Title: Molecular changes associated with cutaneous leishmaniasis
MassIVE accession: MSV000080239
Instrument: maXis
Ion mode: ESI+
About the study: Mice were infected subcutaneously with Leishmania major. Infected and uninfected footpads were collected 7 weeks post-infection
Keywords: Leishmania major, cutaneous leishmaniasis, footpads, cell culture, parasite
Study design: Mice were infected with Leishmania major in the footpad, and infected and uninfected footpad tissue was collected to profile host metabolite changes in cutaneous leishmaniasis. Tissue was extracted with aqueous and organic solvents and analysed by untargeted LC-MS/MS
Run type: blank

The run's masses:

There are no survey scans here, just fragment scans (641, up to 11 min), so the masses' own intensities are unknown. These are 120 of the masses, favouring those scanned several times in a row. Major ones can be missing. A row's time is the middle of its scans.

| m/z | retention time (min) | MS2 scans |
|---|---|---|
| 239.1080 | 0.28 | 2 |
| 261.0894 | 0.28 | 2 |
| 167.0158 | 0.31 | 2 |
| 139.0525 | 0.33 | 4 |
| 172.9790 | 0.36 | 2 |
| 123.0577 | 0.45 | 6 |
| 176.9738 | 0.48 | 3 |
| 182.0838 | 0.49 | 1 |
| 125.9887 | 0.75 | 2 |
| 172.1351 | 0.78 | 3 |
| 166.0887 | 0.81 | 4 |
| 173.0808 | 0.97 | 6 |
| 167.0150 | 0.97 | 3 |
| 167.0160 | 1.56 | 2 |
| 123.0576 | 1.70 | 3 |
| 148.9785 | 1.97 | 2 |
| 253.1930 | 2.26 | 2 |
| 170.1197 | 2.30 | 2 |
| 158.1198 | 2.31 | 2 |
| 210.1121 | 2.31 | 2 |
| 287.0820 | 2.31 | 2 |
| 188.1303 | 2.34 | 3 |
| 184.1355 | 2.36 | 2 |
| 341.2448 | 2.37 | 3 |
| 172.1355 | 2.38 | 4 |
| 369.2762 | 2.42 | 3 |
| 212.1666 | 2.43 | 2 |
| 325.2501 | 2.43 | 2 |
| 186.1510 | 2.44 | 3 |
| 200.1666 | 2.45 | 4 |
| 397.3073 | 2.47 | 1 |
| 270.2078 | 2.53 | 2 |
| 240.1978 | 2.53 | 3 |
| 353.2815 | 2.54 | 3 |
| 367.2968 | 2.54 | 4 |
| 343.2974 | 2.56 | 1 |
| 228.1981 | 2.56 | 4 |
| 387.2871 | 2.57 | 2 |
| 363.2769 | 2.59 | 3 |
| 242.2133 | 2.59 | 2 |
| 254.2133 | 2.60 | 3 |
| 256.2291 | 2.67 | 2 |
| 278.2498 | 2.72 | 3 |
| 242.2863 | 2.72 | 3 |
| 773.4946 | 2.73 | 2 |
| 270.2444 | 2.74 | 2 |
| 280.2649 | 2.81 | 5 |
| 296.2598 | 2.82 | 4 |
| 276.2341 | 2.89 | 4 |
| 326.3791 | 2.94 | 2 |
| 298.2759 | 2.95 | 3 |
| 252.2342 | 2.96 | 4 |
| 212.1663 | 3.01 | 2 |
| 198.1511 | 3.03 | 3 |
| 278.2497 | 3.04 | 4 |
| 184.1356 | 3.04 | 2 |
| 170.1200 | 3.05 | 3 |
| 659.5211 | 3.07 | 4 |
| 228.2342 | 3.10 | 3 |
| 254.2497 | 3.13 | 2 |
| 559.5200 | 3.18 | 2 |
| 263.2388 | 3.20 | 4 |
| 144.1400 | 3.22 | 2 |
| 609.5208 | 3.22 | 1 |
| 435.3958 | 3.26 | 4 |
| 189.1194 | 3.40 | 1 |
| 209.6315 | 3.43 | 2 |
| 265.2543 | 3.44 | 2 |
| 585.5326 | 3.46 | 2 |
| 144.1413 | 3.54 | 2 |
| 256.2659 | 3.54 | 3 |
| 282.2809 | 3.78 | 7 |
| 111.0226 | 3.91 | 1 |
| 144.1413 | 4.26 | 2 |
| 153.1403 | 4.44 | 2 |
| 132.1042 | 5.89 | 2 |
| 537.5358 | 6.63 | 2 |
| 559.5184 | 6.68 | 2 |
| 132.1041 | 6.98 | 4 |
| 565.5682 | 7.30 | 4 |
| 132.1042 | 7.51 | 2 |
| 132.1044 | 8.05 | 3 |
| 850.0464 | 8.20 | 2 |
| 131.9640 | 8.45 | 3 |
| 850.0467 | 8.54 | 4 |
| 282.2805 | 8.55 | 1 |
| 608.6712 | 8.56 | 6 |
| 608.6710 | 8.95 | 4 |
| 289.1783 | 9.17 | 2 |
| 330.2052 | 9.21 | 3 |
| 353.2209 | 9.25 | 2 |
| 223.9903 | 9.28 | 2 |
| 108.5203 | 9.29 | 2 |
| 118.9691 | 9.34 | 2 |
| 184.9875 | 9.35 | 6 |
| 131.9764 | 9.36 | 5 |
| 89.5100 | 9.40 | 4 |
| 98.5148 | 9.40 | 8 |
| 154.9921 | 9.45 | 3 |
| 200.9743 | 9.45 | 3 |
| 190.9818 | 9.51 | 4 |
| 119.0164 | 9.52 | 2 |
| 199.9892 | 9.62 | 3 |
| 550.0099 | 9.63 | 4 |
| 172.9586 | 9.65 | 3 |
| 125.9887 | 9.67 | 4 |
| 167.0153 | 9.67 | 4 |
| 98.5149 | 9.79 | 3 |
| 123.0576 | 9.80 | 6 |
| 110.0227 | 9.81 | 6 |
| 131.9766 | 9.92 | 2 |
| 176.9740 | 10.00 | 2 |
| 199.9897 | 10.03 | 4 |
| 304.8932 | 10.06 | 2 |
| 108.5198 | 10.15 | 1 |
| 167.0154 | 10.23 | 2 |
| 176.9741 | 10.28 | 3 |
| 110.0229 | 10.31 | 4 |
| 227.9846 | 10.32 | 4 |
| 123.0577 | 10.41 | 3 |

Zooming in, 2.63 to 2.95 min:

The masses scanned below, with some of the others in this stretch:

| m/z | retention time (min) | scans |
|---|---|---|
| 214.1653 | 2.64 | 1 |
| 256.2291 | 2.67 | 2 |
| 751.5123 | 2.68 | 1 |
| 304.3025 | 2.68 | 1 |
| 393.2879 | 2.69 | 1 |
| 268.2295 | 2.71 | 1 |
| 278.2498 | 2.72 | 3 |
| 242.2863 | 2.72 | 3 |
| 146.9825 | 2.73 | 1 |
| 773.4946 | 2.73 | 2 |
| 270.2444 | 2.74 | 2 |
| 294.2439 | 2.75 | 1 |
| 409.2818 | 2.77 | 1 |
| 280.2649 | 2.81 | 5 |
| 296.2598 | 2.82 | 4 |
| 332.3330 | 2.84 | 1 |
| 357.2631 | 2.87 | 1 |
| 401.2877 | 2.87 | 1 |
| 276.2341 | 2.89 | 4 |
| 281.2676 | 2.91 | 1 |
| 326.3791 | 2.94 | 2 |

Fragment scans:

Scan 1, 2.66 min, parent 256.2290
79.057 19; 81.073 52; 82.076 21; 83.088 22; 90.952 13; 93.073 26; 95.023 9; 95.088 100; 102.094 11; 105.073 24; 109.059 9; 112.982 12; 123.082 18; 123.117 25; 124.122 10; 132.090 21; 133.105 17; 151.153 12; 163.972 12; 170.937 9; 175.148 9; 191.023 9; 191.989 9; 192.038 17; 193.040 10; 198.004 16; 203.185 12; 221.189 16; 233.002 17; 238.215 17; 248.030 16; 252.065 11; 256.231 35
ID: Best ion formula, uncertain: C15H30NO2+. Some main peaks are unassigned, so the spectrum may be mixed.

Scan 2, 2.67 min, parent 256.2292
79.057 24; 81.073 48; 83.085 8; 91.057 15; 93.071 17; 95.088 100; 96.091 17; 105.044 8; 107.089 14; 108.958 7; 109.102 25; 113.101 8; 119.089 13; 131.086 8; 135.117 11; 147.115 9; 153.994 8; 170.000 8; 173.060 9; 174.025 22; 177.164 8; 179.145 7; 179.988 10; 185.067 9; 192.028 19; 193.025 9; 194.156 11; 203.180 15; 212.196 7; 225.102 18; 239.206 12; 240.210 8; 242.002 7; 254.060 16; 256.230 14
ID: Best ion formula, uncertain: C15H30NO2+.

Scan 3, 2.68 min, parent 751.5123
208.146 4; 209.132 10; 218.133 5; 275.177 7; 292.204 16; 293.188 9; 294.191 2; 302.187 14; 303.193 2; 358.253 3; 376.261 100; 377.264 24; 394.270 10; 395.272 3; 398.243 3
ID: Best ion formula, uncertain: C42H67N6O6+. Estimated probability 0.81.
Peaks:
  302.187 = C17H24N3O2+
  209.132 = C16H17+
  208.146 = C11H18N3O+

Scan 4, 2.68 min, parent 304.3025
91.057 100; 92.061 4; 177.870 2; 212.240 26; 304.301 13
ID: Ion formula C21H38N+; adduct and structure open. A better scan would help confirm this. Some main peaks are unassigned, so the spectrum may be mixed.

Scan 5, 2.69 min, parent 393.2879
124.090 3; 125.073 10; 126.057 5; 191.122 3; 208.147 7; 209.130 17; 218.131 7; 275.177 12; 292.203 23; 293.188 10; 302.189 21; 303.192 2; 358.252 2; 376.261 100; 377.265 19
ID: Tentatively CC(C)(C)C(=O)Nc1cc(NC(=O)C(C)(C)C)cc(NC(=O)C(C)(C)C)c1 (C21H33N3O3, [M+NH4]+). Estimated probability 0.66. Class: Benzene and substituted derivatives.
Peaks:
  376.261 = C21H34N3O3+ loss of NH3
  293.188 = C16H25N2O3+
  292.203 = C16H26N3O2+
  275.177 = C16H23N2O2+
  209.130 = C11H17N2O2+
  125.073 = C6H9N2O+
Structure candidates for C21H33N3O3 [M+NH4]+, most likely first:
  CC(C)(C)C(=O)Nc1cc(NC(=O)C(C)(C)C)cc(NC(=O)C(C)(C)C)c1, p=0.66
  N-[3,5-bis(2-methylbutanoylamino)phenyl]-2-methylbutanamide, CCC(C)C(=O)Nc1cc(NC(=O)C(C)CC)cc(NC(=O)C(C)CC)c1, p=0.05
  none of these, p=0.29

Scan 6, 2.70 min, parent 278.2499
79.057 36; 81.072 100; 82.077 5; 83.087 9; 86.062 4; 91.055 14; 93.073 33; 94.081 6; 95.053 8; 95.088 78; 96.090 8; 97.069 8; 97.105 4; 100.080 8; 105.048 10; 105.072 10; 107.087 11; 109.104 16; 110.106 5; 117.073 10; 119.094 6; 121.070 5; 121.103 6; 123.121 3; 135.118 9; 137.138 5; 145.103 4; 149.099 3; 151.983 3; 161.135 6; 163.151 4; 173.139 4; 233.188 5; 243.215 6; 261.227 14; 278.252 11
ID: Ion formula C18H32NO+; adduct and structure open. Some main peaks are unassigned, so the spectrum may be mixed.

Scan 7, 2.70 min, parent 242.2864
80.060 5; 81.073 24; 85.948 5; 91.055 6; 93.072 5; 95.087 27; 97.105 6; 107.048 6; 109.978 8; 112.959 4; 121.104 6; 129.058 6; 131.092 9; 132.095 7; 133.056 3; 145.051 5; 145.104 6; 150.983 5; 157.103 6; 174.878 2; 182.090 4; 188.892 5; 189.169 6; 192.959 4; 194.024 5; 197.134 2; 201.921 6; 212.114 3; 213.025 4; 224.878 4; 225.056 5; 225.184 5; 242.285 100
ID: Best ion formula, uncertain: C16H36N+. A better scan would help confirm this.

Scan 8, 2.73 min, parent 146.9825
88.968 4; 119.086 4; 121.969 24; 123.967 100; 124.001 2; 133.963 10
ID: Reads as inorganic or metal-containing ion. Estimated probability 0.80.

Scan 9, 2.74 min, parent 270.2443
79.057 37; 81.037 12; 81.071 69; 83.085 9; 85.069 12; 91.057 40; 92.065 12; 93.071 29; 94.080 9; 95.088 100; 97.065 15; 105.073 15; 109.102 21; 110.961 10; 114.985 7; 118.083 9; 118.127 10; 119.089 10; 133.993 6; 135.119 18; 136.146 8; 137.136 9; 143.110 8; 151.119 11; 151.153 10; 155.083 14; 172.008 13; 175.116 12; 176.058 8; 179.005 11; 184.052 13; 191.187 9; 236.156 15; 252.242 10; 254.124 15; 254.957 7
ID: Best ion formula, uncertain: C16H32NO2+. Some main peaks are unassigned, so the spectrum may be mixed.

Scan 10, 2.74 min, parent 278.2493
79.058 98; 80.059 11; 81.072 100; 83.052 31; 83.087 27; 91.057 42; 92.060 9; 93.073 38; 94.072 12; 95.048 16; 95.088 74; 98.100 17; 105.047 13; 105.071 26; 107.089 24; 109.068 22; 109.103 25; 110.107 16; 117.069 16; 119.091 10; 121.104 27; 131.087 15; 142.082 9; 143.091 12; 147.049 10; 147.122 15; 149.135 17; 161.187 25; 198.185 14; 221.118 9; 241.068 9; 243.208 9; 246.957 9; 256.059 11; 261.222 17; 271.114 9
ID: Likely formula C18H31NO ([M+H]+, ion C18H32NO+). Some main peaks are unassigned, so the spectrum may be mixed.

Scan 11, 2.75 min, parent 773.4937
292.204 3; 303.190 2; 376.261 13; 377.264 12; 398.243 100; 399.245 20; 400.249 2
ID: Appears at about the same time as scan 5, and the two masses fit one molecule, C21H33N3O3, as [M+NH4]+ there and [2M+Na]+ here. That would make the ion C42H66N6NaO6+.

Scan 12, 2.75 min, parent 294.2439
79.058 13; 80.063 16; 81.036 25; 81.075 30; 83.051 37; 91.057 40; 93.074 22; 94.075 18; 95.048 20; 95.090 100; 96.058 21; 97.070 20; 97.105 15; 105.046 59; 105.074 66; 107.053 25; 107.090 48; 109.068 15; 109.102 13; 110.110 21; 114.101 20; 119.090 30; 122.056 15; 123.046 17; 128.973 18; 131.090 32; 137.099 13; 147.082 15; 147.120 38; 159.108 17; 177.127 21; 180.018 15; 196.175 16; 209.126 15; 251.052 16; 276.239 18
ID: Best ion formula, uncertain: C18H32NO2+. Some main peaks are unassigned, so the spectrum may be mixed.

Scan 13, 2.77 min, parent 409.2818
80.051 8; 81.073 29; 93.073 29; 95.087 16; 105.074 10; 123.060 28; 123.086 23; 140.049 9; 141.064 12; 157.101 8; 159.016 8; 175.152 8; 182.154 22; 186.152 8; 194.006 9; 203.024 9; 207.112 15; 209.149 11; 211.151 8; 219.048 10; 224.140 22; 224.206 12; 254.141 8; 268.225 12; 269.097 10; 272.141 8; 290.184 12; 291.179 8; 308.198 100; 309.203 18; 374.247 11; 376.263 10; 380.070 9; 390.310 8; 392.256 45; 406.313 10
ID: Neutral losses: NH3 to 392.256, H2O + NH3 to 374.247.

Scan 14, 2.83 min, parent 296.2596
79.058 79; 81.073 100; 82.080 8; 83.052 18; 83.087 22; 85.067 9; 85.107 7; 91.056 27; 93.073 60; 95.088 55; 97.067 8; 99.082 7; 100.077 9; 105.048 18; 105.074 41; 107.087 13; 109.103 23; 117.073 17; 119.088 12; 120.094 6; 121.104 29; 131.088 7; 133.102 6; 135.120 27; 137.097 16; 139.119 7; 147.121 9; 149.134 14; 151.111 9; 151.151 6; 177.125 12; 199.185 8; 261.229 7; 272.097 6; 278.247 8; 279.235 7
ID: Best ion formula, uncertain: C18H34NO2+. A better scan would help confirm this. Some main peaks are unassigned, so the spectrum may be mixed.

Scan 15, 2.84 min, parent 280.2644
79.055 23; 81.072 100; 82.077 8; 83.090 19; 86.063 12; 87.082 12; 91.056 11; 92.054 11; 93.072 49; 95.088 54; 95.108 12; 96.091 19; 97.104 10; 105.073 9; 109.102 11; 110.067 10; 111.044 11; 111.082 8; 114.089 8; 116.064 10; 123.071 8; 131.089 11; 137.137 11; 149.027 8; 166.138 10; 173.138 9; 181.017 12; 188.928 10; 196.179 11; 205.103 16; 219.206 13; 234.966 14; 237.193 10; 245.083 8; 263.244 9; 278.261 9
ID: Best ion formula, uncertain: C18H34NO+. Some main peaks are unassigned, so the spectrum may be mixed.

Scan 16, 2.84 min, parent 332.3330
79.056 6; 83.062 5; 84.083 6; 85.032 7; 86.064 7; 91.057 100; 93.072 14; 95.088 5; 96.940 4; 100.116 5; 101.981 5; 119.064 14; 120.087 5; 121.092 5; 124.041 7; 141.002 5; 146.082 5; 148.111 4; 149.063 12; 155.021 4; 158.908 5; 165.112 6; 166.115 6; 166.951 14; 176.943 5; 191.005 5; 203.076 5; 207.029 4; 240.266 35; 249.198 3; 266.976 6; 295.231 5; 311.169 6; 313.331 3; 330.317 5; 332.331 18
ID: Best ion formula, uncertain: C23H42N+. Some main peaks are unassigned, so the spectrum may be mixed.

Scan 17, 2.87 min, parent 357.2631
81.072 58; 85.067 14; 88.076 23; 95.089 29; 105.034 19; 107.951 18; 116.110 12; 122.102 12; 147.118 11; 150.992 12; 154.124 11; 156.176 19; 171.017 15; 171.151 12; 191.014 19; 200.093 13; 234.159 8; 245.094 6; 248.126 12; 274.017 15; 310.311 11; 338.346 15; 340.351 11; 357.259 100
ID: Unknown.

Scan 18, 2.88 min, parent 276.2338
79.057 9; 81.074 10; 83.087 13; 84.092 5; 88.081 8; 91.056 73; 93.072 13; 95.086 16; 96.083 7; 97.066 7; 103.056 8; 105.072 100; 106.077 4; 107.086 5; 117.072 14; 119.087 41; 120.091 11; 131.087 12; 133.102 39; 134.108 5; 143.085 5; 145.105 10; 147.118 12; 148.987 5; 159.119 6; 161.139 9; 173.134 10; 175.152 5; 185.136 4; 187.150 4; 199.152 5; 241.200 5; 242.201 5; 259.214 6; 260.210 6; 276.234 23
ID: Tentative formulas, best first: C15H34NOS+ 0.18.

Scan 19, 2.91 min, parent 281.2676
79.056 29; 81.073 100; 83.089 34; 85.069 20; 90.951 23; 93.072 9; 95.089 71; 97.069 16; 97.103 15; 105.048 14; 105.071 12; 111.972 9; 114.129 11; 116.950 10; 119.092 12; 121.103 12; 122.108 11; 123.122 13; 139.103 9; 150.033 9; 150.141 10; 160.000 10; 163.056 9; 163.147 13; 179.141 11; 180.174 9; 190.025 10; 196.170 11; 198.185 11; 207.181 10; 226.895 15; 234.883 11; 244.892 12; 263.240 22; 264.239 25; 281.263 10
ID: Best ion formula, uncertain: C18H34NO+. The selected precursor is its M+1 isotope peak.

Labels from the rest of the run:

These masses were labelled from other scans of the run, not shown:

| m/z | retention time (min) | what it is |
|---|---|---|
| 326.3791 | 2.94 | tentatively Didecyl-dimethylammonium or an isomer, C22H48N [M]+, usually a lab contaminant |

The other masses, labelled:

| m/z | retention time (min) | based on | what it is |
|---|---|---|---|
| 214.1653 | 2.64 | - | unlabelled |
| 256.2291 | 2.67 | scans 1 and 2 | tentatively C15H30NO2+ (the spectrum may be mixed) |
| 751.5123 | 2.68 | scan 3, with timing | probably [2M+H]+ of the molecule that gives 393.2879 (C21H33N3O3), usually a lab contaminant |
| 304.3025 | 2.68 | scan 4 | probably C21H38N+ (the spectrum may be mixed) |
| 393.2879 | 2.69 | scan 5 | tentatively CC(C)(C)C(=O)Nc1cc(NC(=O)C(C)(C)C)cc(NC(=O)C(C)(C)C)c1, C21H33N3O3 [M+NH4]+, usually a lab contaminant |
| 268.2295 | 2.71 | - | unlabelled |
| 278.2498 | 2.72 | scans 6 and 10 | probably C18H31NO [M+H]+ (the spectrum may be mixed) |
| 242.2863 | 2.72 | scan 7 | tentatively C16H36N+ |
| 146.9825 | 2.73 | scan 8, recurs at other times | probably an inorganic or metal-containing ion (perhaps background, or a peak's tail) |
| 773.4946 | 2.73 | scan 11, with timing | probably [2M+Na]+ of the molecule that gives 393.2879 (C21H33N3O3), usually a lab contaminant |
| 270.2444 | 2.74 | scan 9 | tentatively C16H32NO2+ (the spectrum may be mixed) |
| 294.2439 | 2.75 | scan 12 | tentatively C18H32NO2+ (the spectrum may be mixed) |
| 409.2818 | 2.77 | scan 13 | unlabelled |
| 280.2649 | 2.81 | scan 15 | tentatively C18H34NO+ (the spectrum may be mixed) |
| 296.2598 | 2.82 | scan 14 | tentatively C18H34NO2+ (the spectrum may be mixed) |
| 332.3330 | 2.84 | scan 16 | tentatively C23H42N+ (the spectrum may be mixed) |
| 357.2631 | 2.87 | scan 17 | unlabelled |
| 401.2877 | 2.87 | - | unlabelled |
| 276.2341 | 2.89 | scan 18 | unlabelled |
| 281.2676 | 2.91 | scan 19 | perhaps an isotope peak of C18H34NO+ |

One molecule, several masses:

- At 2.69 min, 3 masses probably come from one molecule, tentatively CC(C)(C)C(=O)Nc1cc(NC(=O)C(C)(C)C)cc(NC(=O)C(C)(C)C)c1 (C21H33N3O3), usually a lab contaminant: 393.2879 [M+NH4]+, 751.5123 [2M+H]+ and 773.4946 [2M+Na]+.